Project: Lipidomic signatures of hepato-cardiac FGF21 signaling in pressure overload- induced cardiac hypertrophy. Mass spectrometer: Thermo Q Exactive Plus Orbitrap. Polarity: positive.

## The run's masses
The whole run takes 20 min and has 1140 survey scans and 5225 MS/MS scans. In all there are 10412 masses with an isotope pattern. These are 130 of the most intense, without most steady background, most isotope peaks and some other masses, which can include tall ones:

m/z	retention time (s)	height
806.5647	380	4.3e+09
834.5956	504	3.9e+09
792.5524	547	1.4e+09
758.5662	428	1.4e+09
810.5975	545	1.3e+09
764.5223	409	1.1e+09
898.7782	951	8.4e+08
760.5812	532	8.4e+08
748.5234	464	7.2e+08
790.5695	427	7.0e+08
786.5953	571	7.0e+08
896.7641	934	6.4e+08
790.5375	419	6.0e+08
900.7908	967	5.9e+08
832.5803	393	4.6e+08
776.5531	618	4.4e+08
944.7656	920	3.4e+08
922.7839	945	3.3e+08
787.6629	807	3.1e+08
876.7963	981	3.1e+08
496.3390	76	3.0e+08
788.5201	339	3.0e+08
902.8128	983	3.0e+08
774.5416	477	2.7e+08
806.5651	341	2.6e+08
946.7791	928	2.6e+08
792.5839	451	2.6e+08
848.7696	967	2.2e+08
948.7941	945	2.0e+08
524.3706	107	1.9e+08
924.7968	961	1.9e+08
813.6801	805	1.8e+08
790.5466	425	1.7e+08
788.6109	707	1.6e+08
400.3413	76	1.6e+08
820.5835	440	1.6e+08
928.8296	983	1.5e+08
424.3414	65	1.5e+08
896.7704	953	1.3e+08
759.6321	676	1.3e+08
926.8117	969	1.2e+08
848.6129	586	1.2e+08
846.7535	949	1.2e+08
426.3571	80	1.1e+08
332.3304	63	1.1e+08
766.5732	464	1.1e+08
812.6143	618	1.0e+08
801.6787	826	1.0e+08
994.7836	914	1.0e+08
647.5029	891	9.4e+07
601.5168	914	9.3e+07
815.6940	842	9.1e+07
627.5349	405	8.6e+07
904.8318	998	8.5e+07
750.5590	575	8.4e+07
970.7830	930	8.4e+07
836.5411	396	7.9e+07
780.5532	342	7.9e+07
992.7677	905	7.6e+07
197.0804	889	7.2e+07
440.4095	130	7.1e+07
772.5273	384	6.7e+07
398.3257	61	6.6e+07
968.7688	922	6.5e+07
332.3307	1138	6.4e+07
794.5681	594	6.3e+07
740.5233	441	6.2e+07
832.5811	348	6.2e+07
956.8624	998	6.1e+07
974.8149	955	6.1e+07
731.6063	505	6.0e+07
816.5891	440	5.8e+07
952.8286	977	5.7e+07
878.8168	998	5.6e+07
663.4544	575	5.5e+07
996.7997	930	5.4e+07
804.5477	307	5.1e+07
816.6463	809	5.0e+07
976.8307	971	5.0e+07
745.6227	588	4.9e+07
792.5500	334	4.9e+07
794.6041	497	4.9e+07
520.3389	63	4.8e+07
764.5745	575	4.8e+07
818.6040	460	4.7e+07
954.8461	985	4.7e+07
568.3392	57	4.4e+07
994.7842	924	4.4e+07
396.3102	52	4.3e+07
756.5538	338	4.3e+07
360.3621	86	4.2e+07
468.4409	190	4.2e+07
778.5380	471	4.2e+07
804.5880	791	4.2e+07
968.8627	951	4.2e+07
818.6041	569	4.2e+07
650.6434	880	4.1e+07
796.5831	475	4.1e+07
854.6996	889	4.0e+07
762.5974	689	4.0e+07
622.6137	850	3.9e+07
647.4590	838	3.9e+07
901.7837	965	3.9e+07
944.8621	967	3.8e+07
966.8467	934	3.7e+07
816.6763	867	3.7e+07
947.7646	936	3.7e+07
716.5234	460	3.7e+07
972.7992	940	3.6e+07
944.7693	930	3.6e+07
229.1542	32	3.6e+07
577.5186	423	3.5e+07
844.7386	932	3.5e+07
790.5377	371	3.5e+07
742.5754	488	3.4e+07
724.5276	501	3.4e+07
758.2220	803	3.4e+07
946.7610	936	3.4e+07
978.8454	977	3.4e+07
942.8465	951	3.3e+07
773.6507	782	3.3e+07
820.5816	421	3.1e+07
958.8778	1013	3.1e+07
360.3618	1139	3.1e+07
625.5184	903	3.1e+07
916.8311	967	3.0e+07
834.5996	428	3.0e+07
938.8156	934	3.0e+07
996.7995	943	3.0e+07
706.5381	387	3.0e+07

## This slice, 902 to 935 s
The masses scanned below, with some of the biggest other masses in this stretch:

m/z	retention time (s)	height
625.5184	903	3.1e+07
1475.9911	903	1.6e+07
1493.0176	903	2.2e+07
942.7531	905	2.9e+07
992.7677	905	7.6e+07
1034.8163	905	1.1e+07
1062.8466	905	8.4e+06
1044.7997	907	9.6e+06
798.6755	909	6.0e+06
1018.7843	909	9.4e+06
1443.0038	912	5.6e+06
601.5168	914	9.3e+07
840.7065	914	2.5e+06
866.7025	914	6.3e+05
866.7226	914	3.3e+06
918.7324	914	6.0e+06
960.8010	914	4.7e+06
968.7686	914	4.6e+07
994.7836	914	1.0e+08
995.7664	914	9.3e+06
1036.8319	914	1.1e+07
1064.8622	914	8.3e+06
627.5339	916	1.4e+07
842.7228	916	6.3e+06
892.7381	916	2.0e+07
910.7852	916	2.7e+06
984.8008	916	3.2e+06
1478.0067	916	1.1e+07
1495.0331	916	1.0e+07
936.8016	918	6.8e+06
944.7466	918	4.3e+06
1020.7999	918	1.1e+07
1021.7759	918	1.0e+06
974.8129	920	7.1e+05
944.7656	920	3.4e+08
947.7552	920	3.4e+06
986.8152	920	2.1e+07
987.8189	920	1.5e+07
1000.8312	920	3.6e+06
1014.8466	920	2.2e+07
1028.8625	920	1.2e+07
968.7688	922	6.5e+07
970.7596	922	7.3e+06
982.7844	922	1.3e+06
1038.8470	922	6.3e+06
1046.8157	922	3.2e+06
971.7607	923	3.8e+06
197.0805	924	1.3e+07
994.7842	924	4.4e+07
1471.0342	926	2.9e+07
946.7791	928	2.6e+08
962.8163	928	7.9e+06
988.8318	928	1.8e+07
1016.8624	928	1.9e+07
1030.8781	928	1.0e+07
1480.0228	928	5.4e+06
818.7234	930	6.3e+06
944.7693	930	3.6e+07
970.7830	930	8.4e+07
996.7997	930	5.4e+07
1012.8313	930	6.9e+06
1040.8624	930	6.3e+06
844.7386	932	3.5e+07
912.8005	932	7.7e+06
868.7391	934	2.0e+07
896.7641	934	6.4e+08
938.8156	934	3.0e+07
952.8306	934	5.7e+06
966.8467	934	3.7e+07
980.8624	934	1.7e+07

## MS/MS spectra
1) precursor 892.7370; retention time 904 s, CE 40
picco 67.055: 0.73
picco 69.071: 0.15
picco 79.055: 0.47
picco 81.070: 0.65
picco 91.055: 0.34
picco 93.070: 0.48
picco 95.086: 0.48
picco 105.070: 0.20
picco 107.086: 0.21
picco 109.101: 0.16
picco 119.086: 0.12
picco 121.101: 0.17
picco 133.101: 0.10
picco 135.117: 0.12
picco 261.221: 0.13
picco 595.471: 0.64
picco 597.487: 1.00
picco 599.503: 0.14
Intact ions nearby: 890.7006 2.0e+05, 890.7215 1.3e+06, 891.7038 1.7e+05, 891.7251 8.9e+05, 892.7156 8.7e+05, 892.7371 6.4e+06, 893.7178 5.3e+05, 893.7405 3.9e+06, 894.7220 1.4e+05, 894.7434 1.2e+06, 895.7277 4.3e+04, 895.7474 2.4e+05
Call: Level 3: TG 54:8 | C57H94O6 | [M+NH4]+.
Assigned peaks: 67.055: C5H7+; 69.071: C5H9+; 79.055: C6H7+; 81.070: C6H9+; 91.055: C7H7+; 93.070: C7H9+; 95.086: C7H11+; 105.070: C8H9+; 107.086: C8H11+; 109.101: C8H13+; 119.086: C9H11+; 121.101: C9H13+; 133.101: C10H13+; 135.117: C10H15+; 261.221: C18H29O+; 595.471: C39H63O4+; 597.487: C39H65O4+; 599.503: C39H67O4+

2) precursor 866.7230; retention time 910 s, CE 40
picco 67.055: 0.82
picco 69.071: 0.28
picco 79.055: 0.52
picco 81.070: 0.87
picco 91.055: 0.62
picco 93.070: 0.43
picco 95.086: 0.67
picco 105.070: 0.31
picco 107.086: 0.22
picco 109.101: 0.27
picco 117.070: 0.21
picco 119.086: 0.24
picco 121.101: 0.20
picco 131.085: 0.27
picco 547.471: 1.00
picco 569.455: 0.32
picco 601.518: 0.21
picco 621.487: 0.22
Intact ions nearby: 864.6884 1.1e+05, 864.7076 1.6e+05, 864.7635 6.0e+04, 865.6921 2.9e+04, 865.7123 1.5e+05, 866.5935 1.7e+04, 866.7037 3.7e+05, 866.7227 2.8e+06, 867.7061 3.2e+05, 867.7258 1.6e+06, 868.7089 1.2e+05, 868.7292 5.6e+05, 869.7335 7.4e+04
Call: [M+NH4]+ of TG 52:7, C55H92O6 (rule-based lipid annotation).
Assigned peaks: 67.055: C5H7+; 69.071: C5H9+; 79.055: C6H7+; 81.070: C6H9+; 91.055: C7H7+; 93.070: C7H9+; 95.086: C7H11+; 105.070: C8H9+; 107.086: C8H11+; 109.101: C8H13+; 117.070: C9H9+; 119.086: C9H11+; 121.101: C9H13+; 131.085: C10H11+; 547.471: C35H63O4+; 569.455: C37H61O4+; 601.518: C39H69O4+; 621.487: C41H65O4+

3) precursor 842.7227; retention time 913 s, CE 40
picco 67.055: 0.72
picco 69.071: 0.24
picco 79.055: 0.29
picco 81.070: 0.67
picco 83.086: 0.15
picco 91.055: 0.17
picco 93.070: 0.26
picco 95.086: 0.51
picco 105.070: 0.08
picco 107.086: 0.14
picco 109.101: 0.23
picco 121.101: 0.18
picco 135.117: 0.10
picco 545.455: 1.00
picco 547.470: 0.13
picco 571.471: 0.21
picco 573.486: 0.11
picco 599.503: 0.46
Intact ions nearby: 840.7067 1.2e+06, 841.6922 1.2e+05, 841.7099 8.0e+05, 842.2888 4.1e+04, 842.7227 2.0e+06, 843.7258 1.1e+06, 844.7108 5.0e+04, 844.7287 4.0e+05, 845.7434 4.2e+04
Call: Lipid: TG 50:5 (C53H92O6, [M+NH4]+).
Assigned peaks: 67.055: C5H7+; 69.071: C5H9+; 79.055: C6H7+; 81.070: C6H9+; 83.086: C6H11+; 91.055: C7H7+; 93.070: C7H9+; 95.086: C7H11+; 105.070: C8H9+; 107.086: C8H11+; 109.101: C8H13+; 121.101: C9H13+; 135.117: C10H15+; 545.455: C35H61O4+; 571.471: C37H63O4+; 599.503: C39H67O4+

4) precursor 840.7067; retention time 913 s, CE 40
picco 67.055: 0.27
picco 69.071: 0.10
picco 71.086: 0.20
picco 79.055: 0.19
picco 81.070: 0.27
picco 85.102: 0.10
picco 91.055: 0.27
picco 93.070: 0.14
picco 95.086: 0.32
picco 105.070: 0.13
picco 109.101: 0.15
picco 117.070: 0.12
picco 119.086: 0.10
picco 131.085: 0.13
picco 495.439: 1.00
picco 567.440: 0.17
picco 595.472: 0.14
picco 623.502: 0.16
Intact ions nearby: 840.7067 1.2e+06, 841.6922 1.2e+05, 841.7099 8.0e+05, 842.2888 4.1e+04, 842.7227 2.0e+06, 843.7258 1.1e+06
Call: Lipid: TG 50:6 (C53H90O6, [M+NH4]+).
Assigned peaks: 67.055: C5H7+; 69.071: C5H9+; 71.086: C5H11+; 79.055: C6H7+; 81.070: C6H9+; 85.102: C6H13+; 91.055: C7H7+; 93.070: C7H9+; 95.086: C7H11+; 105.070: C8H9+; 109.101: C8H13+; 117.070: C9H9+; 119.086: C9H11+; 131.085: C10H11+; 567.440: C37H59O4+; 595.472: C39H63O4+; 623.502: C41H67O4+

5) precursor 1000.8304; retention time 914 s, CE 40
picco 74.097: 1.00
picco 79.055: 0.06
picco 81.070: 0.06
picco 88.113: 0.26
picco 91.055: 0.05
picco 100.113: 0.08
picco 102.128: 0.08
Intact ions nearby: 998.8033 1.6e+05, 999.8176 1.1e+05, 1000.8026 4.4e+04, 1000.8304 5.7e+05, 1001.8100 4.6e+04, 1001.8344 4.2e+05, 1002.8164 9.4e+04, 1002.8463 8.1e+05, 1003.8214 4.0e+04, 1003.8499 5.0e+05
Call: Tentative composition C65H110NO6+. A better scan would help confirm this.
Assigned peaks: 79.055: C6H7+; 81.070: C6H9+; 91.055: C7H7+

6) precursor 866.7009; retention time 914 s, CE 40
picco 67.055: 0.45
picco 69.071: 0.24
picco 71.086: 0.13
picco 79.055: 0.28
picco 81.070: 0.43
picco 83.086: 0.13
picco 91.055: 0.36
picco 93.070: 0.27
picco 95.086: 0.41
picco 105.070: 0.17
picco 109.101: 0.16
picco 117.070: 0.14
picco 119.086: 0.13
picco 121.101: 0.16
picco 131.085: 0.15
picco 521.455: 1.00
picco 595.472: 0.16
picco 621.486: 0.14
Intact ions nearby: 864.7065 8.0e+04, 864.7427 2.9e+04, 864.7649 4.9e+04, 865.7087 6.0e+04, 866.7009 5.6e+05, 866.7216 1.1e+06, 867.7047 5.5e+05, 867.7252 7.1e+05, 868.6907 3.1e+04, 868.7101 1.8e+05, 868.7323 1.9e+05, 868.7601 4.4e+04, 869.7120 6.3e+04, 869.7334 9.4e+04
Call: Low-mass fragments fit 131.085 C10H11+, 121.101 C9H13+, 119.086 C9H11+, 117.070 C9H9+, 109.101 C8H13+, 105.070 C8H9+, 95.086 C7H11+, 93.070 C7H9+, 91.055 C7H7+, 83.086 C6H11+, 81.070 C6H9+, 79.055 C6H7+, 71.086 C5H11+, 69.071 C5H9+, 67.055 C5H7+. Often a marker: 91.055 (benzyl or tropylium); isomers are possible. No confident formula. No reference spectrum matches. The spectrum may be mixed.

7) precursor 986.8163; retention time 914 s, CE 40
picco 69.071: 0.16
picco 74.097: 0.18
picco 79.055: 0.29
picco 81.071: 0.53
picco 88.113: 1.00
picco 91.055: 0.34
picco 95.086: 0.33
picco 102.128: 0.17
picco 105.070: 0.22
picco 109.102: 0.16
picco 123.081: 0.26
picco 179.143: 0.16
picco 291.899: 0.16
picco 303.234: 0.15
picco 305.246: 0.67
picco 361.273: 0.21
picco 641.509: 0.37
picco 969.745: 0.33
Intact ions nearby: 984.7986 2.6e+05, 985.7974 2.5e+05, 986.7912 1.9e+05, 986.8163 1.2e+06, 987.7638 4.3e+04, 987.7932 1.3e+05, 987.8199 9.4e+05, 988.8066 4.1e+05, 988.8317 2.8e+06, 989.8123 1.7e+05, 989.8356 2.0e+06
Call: Tentative composition C64H108NO6+.
Assigned peaks: 69.071: C5H9+; 79.055: C6H7+; 81.071: C6H9+; 91.055: C7H7+; 95.086: C7H11+; 105.070: C8H9+; 109.102: C8H13+; 123.081: C8H11O+; 179.143: C12H19O+; 303.234: C20H31O2+; 361.273: C23H37O3+

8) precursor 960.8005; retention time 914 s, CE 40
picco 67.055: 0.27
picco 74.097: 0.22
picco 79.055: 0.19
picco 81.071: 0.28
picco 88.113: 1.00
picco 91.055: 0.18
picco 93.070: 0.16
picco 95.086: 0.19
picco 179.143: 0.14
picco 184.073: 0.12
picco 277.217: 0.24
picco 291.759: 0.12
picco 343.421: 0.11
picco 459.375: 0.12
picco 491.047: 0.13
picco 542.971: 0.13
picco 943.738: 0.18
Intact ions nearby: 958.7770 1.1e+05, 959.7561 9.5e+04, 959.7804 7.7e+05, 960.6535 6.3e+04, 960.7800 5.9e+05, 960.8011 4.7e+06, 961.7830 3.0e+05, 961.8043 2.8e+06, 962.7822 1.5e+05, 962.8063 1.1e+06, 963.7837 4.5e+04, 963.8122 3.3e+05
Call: Tentative composition C60H107NNaO6+. Another ion of the same compound would help confirm this.
Assigned peaks: 67.055: C5H7+; 74.097: C4H12N+; 79.055: C6H7+; 81.071: C6H9+; 88.113: C5H14N+; 91.055: C7H7+; 93.070: C7H9+; 95.086: C7H11+; 179.143: C12H19O+; 277.217: C18H29O2+

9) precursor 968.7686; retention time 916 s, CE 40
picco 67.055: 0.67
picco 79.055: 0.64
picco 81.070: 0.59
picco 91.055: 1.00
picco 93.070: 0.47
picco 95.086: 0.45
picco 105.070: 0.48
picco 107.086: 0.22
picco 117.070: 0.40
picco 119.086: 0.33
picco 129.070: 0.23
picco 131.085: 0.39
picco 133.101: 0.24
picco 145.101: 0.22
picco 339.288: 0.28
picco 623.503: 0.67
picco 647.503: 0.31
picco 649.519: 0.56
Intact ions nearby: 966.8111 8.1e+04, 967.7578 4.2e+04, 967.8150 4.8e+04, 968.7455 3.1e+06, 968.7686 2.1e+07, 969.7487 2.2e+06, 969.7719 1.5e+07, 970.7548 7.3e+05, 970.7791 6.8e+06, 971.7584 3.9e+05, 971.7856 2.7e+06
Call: Lipid: TG 60:12 (C63H98O6, [M+NH4]+).
Assigned peaks: 67.055: C5H7+; 79.055: C6H7+; 81.070: C6H9+; 91.055: C7H7+; 93.070: C7H9+; 95.086: C7H11+; 105.070: C8H9+; 107.086: C8H11+; 117.070: C9H9+; 119.086: C9H11+; 129.070: C10H9+; 131.085: C10H11+; 133.101: C10H13+; 145.101: C11H13+; 339.288: C21H39O3+; 623.503: C41H67O4+; 647.503: C43H67O4+; 649.519: C43H69O4+

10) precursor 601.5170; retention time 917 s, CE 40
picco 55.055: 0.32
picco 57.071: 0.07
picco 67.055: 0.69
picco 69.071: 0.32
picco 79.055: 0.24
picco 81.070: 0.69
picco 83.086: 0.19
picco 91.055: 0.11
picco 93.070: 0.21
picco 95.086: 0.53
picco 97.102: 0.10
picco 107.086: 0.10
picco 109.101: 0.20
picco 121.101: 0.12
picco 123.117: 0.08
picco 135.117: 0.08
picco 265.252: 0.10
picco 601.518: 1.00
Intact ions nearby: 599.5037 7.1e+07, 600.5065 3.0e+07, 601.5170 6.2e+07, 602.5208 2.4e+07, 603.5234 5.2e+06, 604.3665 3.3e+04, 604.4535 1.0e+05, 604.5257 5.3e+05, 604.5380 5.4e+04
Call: C39H69O4+; most likely C39H70O5 as [M+H-H2O]+. No structure assigned.
Assigned peaks: 55.055: C4H7+; 57.071: C4H9+; 67.055: C5H7+; 69.071: C5H9+; 79.055: C6H7+; 81.070: C6H9+; 83.086: C6H11+; 91.055: C7H7+; 93.070: C7H9+; 95.086: C7H11+; 97.102: C7H13+; 107.086: C8H11+; 109.101: C8H13+; 121.101: C9H13+; 123.117: C9H15+; 135.117: C10H15+; 265.252: C18H33O+; 601.518: precursor

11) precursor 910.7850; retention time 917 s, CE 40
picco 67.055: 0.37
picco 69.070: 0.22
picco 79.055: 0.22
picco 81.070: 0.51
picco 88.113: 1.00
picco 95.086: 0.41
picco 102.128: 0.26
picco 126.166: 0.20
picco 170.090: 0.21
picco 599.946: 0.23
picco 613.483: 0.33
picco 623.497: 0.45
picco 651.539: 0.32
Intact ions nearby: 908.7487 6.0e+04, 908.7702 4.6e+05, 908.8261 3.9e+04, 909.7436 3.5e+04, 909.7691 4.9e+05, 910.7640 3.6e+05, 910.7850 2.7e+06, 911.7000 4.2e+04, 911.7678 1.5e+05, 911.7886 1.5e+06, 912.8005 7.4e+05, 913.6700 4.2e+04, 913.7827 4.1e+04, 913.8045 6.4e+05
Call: The ion is C58H104NO6+. Likely class: Glycerolipids.
Assigned peaks: 67.055: C5H7+; 69.070: C5H9+; 79.055: C6H7+; 81.070: C6H9+; 95.086: C7H11+; 613.483: C39H65O5+; 651.539: C43H71O4+

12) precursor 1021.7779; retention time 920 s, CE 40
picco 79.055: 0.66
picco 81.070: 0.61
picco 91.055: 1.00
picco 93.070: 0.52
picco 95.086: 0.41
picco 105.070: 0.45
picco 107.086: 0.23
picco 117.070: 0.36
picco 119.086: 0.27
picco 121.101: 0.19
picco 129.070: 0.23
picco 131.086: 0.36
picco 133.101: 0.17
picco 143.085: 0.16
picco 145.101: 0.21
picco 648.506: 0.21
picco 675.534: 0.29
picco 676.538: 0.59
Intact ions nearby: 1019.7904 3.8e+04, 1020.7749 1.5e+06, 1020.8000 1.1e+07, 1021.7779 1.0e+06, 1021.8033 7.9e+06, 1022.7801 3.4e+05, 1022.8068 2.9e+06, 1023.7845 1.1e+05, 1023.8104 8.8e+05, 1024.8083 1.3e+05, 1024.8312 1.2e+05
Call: Low-mass fragments fit 145.101 C11H13+, 143.085 C11H11+, 133.101 C10H13+, 131.086 C10H11+, 129.070 C10H9+, 121.101 C9H13+, 119.086 C9H11+, 117.070 C9H9+, 107.086 C8H11+, 105.070 C8H9+, 95.086 C7H11+, 93.070 C7H9+, 91.055 C7H7+, 81.070 C6H9+, 79.055 C6H7+. Often a marker: 91.055 (benzyl or tropylium); isomers are possible. No confident formula. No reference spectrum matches. The spectrum may be mixed.

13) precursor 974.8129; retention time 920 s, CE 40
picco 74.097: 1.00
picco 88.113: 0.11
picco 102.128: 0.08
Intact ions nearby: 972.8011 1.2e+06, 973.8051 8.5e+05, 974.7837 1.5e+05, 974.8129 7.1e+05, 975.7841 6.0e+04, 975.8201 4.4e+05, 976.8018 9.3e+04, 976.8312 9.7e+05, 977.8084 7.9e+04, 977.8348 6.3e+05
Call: Tentative composition C63H108NO6+.

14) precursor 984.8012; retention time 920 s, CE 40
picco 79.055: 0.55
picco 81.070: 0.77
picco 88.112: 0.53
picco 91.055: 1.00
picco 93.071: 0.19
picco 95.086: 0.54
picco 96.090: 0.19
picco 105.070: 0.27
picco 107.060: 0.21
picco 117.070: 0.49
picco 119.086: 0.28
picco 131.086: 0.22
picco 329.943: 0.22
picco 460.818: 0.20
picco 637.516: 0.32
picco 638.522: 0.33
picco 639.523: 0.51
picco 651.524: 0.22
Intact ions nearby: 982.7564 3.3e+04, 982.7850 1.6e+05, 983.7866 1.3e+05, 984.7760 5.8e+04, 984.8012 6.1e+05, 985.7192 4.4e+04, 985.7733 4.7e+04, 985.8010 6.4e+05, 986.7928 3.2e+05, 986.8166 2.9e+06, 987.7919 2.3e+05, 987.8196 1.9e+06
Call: Tentative composition C64H106NO6+.
Assigned peaks: 79.055: C6H7+; 81.070: C6H9+; 91.055: C7H7+; 93.071: C7H9+; 95.086: C7H11+; 105.070: C8H9+; 117.070: C9H9+; 119.086: C9H11+; 131.086: C10H11+; 639.523: C41H69NO4+•; 651.524: C42H69NO4+•

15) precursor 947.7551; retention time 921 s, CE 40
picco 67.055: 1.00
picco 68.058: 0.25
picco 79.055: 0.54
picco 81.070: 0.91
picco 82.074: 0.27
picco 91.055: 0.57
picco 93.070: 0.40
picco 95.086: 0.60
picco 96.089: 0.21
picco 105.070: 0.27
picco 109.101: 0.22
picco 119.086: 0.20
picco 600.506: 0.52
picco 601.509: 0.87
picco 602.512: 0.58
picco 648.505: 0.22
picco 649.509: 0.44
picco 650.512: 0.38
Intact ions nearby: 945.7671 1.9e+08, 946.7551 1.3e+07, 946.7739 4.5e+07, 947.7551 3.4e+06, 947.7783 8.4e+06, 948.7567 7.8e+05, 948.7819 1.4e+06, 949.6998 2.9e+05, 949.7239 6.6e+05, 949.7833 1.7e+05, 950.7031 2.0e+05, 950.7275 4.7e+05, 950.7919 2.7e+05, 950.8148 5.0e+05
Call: Low-mass fragments fit 119.086 C9H11+, 109.101 C8H13+, 105.070 C8H9+, 95.086 C7H11+, 93.070 C7H9+, 91.055 C7H7+, 81.070 C6H9+, 79.055 C6H7+, 67.055 C5H7+. Often a marker: 91.055 (benzyl or tropylium); isomers are possible. No confident formula. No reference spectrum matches. The spectrum may be mixed.

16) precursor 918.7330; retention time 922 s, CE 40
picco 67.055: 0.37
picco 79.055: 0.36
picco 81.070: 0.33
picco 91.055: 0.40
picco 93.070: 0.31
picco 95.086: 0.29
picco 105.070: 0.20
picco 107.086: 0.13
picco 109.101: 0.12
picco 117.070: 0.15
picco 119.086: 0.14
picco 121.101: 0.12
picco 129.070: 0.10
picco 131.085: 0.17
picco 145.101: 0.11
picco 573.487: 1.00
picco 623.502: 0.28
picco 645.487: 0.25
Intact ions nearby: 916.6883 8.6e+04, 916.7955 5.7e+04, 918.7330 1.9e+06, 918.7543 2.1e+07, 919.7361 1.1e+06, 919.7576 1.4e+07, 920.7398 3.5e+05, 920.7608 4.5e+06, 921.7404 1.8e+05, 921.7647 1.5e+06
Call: Low-mass fragments fit 145.101 C11H13+, 131.085 C10H11+, 129.070 C10H9+, 121.101 C9H13+, 119.086 C9H11+, 117.070 C9H9+, 109.101 C8H13+, 107.086 C8H11+, 105.070 C8H9+, 95.086 C7H11+, 93.070 C7H9+, 91.055 C7H7+, 81.070 C6H9+, 79.055 C6H7+, 67.055 C5H7+. Often a marker: 91.055 (benzyl or tropylium); isomers are possible. No confident formula. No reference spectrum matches. The spectrum may be mixed.

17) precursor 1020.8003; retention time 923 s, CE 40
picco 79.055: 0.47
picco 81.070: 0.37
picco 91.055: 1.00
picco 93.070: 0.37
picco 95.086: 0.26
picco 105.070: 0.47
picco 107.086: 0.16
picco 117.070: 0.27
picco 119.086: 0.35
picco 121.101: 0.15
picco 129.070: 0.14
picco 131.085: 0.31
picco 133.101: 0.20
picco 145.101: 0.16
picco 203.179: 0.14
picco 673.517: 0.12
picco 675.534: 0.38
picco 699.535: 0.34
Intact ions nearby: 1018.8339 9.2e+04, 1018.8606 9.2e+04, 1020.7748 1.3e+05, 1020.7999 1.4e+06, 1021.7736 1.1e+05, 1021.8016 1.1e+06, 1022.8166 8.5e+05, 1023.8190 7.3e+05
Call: Tentative composition C67H106NO6+.
Assigned peaks: 79.055: C6H7+; 81.070: C6H9+; 91.055: C7H7+; 93.070: C7H9+; 95.086: C7H11+; 105.070: C8H9+; 107.086: C8H11+; 117.070: C9H9+; 119.086: C9H11+; 121.101: C9H13+; 129.070: C10H9+; 131.085: C10H11+; 133.101: C10H13+; 145.101: C11H13+; 203.179: C15H23+; 675.534: C45H71O4+; 699.535: C47H71O4+

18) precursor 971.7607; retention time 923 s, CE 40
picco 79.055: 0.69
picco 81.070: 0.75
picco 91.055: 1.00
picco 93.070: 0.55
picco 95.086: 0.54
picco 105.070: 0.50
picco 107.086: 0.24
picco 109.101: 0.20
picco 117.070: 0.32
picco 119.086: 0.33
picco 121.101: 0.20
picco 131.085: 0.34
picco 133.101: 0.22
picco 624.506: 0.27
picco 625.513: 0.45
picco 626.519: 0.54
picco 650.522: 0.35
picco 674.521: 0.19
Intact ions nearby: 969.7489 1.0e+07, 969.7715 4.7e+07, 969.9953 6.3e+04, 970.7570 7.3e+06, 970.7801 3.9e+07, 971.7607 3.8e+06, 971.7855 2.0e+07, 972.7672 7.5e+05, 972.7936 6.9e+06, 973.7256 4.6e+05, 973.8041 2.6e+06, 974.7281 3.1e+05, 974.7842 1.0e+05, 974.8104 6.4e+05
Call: Low-mass fragments fit 133.101 C10H13+, 131.085 C10H11+, 121.101 C9H13+, 119.086 C9H11+, 117.070 C9H9+, 109.101 C8H13+, 107.086 C8H11+, 105.070 C8H9+, 95.086 C7H11+, 93.070 C7H9+, 91.055 C7H7+, 81.070 C6H9+, 79.055 C6H7+. Often a marker: 91.055 (benzyl or tropylium); isomers are possible. No confident formula. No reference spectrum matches. The spectrum may be mixed.

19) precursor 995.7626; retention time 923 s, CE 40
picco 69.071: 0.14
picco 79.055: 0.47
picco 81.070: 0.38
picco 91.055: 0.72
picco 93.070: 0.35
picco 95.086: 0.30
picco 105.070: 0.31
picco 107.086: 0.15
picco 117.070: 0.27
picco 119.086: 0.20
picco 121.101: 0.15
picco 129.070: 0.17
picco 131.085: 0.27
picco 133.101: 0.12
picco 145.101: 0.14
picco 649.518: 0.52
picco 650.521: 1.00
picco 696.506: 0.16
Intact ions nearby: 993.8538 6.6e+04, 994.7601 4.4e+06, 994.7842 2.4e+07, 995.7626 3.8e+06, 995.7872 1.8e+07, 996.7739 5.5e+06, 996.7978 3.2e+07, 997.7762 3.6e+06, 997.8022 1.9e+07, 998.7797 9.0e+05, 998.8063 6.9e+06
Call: Low-mass fragments fit 145.101 C11H13+, 133.101 C10H13+, 131.085 C10H11+, 129.070 C10H9+, 121.101 C9H13+, 119.086 C9H11+, 117.070 C9H9+, 107.086 C8H11+, 105.070 C8H9+, 95.086 C7H11+, 93.070 C7H9+, 91.055 C7H7+, 81.070 C6H9+, 79.055 C6H7+, 69.071 C5H9+. Often a marker: 91.055 (benzyl or tropylium); isomers are possible. No confident formula. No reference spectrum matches. The spectrum may be mixed.

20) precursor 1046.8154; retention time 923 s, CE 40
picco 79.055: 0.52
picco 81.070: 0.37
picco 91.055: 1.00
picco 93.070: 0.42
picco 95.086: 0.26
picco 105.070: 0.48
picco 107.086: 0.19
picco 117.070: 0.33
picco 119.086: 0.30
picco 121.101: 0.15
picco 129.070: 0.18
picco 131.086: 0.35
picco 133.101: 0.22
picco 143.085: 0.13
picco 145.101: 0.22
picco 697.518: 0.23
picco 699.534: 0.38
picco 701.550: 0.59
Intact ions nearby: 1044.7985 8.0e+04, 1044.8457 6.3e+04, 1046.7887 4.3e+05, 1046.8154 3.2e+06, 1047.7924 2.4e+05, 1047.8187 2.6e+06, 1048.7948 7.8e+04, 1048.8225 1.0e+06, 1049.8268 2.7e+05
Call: Tentative composition C67H109NNaO6+. Another ion of the same compound would help confirm this.
Assigned peaks: 79.055: C6H7+; 81.070: C6H9+; 91.055: C7H7+; 93.070: C7H9+; 95.086: C7H11+; 105.070: C8H9+; 107.086: C8H11+; 117.070: C9H9+; 119.086: C9H11+; 121.101: C9H13+; 129.070: C10H9+; 131.086: C10H11+; 133.101: C10H13+; 143.085: C11H11+; 145.101: C11H13+

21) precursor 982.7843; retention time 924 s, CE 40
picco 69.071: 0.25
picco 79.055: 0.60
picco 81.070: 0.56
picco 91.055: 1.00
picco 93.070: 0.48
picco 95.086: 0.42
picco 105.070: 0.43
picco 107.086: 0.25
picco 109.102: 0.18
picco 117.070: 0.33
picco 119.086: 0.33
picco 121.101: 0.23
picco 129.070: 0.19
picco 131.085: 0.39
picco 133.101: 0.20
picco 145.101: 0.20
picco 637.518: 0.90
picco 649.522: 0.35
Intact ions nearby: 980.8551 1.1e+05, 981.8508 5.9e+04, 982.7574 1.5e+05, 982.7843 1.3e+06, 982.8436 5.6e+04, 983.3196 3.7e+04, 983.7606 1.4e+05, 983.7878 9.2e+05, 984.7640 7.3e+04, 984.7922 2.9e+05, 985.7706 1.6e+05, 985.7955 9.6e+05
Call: C64H104NO6+; most likely C64H100O6 as [M+NH4]+. No structure assigned. Likely class: Glycerolipids.
Assigned peaks: 69.071: C5H9+; 79.055: C6H7+; 81.070: C6H9+; 91.055: C7H7+; 93.070: C7H9+; 95.086: C7H11+; 105.070: C8H9+; 107.086: C8H11+; 109.102: C8H13+; 117.070: C9H9+; 119.086: C9H11+; 121.101: C9H13+; 129.070: C10H9+; 131.085: C10H11+; 133.101: C10H13+; 145.101: C11H13+; 637.518: C42H69O4+; 649.522: C43H69O4+

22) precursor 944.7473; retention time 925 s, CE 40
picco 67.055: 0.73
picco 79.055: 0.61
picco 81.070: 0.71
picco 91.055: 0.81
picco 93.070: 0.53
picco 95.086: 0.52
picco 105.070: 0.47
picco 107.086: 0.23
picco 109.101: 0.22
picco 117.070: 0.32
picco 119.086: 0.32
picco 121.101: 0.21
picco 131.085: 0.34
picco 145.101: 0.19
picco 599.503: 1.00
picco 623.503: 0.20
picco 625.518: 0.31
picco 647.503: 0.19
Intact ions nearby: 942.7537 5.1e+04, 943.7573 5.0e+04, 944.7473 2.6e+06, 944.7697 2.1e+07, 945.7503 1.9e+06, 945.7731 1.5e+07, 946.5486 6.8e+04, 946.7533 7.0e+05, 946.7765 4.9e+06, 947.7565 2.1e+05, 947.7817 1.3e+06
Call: Low-mass fragments fit 145.101 C11H13+, 131.085 C10H11+, 121.101 C9H13+, 119.086 C9H11+, 117.070 C9H9+, 109.101 C8H13+, 107.086 C8H11+, 105.070 C8H9+, 95.086 C7H11+, 93.070 C7H9+, 91.055 C7H7+, 81.070 C6H9+, 79.055 C6H7+, 67.055 C5H7+. Often a marker: 91.055 (benzyl or tropylium); isomers are possible. No confident formula. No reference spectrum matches. The spectrum may be mixed.

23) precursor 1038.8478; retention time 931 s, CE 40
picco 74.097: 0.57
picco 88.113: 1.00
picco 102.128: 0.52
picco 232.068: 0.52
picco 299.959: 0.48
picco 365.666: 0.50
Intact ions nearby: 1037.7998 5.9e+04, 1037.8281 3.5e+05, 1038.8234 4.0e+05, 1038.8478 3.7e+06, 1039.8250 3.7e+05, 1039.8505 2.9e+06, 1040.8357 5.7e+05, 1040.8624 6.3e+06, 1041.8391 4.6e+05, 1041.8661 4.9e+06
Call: Tentative composition C68H112NO6+.

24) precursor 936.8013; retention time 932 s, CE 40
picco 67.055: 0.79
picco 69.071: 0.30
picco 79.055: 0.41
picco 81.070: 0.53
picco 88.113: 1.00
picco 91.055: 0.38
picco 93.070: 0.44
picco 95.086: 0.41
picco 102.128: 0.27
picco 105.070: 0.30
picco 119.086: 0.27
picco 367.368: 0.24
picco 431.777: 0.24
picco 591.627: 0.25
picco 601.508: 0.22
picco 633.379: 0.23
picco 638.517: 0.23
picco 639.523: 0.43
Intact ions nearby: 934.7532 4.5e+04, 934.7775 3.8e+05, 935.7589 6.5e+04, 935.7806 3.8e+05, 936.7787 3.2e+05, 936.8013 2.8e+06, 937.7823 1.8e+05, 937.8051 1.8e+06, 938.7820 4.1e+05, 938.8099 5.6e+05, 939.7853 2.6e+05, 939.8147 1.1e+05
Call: Tentative composition C60H106NO6+.
Assigned peaks: 67.055: C5H7+; 69.071: C5H9+; 79.055: C6H7+; 81.070: C6H9+; 91.055: C7H7+; 93.070: C7H9+; 95.086: C7H11+; 105.070: C8H9+; 119.086: C9H11+; 601.508: C38H67NO4+•; 638.517: C41H68NO4+; 639.523: C41H69NO4+•

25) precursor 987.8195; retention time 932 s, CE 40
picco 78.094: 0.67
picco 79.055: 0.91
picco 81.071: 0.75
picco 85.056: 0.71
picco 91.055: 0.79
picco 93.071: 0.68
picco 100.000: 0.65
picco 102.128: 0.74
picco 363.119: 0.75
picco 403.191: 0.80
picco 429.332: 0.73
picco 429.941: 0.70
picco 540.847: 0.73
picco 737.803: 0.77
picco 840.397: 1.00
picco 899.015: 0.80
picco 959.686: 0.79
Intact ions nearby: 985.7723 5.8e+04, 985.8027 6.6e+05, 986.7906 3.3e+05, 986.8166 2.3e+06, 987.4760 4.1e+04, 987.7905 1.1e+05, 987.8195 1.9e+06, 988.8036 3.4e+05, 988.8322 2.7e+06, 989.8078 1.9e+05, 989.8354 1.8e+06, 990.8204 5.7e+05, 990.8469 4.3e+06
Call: Tentative composition C64H108NO6+. The selected precursor is its M+1 isotope peak.

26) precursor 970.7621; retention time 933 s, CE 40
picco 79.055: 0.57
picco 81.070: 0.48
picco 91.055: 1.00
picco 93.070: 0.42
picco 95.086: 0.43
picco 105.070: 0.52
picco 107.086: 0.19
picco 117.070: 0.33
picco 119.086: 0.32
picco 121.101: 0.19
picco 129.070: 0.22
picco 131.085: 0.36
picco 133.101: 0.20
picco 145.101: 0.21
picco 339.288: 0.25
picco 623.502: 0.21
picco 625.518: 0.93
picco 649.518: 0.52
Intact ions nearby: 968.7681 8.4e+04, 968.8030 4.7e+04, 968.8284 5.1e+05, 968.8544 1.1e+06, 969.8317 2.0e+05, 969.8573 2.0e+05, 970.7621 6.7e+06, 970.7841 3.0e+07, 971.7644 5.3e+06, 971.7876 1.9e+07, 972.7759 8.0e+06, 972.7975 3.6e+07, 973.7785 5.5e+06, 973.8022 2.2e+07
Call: Low-mass fragments fit 145.101 C11H13+, 133.101 C10H13+, 131.085 C10H11+, 129.070 C10H9+, 121.101 C9H13+, 119.086 C9H11+, 117.070 C9H9+, 107.086 C8H11+, 105.070 C8H9+, 95.086 C7H11+, 93.070 C7H9+, 91.055 C7H7+, 81.070 C6H9+, 79.055 C6H7+. Often a marker: 91.055 (benzyl or tropylium); isomers are possible. No confident formula. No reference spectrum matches. The spectrum may be mixed.

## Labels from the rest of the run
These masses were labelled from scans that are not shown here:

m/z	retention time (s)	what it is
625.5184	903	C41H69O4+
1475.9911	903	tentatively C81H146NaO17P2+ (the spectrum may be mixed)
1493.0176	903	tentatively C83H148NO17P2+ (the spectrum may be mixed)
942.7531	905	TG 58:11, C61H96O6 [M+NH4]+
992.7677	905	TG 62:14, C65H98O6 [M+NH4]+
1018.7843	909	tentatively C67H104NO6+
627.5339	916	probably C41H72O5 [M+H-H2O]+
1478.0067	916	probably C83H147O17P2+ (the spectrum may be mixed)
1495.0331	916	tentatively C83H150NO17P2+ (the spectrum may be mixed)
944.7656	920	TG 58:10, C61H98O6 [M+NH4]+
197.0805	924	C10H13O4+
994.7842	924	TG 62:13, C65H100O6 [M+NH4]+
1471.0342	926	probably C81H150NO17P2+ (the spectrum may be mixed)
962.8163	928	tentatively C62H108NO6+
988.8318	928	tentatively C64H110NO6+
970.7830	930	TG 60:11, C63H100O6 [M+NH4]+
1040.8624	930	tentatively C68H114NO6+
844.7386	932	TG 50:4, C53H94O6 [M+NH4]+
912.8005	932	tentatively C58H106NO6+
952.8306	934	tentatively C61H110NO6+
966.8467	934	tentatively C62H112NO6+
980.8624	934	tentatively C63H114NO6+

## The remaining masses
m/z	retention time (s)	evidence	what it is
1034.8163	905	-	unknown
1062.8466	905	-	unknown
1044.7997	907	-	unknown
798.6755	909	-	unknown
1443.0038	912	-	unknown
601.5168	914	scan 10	probably C39H70O5 [M+H-H2O]+
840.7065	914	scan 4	TG 50:6, C53H90O6 [M+NH4]+
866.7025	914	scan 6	unknown
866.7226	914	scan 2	TG 52:7, C55H92O6 [M+NH4]+
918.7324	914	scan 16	unknown
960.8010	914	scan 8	tentatively C60H107NNaO6+
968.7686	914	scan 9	TG 60:12, C63H98O6 [M+NH4]+
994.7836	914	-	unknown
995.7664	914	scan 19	unknown
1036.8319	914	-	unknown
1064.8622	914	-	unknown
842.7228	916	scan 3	TG 50:5, C53H92O6 [M+NH4]+
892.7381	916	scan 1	TG 54:8, C57H94O6 [M+NH4]+
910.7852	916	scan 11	C58H104NO6+
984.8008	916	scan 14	tentatively C64H106NO6+
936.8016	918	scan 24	tentatively C60H106NO6+
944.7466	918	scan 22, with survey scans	probably an isotope peak of 942.7531
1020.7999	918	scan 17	tentatively C67H106NO6+
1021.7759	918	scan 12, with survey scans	probably an isotope peak of 1020.7741
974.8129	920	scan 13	tentatively C63H108NO6+
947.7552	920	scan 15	unknown
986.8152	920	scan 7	tentatively C64H108NO6+
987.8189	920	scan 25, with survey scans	probably an isotope peak of 986.8152
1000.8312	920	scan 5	tentatively C65H110NO6+
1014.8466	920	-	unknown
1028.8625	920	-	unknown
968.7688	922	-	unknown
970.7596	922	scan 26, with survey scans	probably an isotope peak of 968.7688
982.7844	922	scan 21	probably C64H100O6 [M+NH4]+
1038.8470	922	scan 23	tentatively C68H112NO6+
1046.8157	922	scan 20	tentatively C67H109NNaO6+
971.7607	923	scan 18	unknown
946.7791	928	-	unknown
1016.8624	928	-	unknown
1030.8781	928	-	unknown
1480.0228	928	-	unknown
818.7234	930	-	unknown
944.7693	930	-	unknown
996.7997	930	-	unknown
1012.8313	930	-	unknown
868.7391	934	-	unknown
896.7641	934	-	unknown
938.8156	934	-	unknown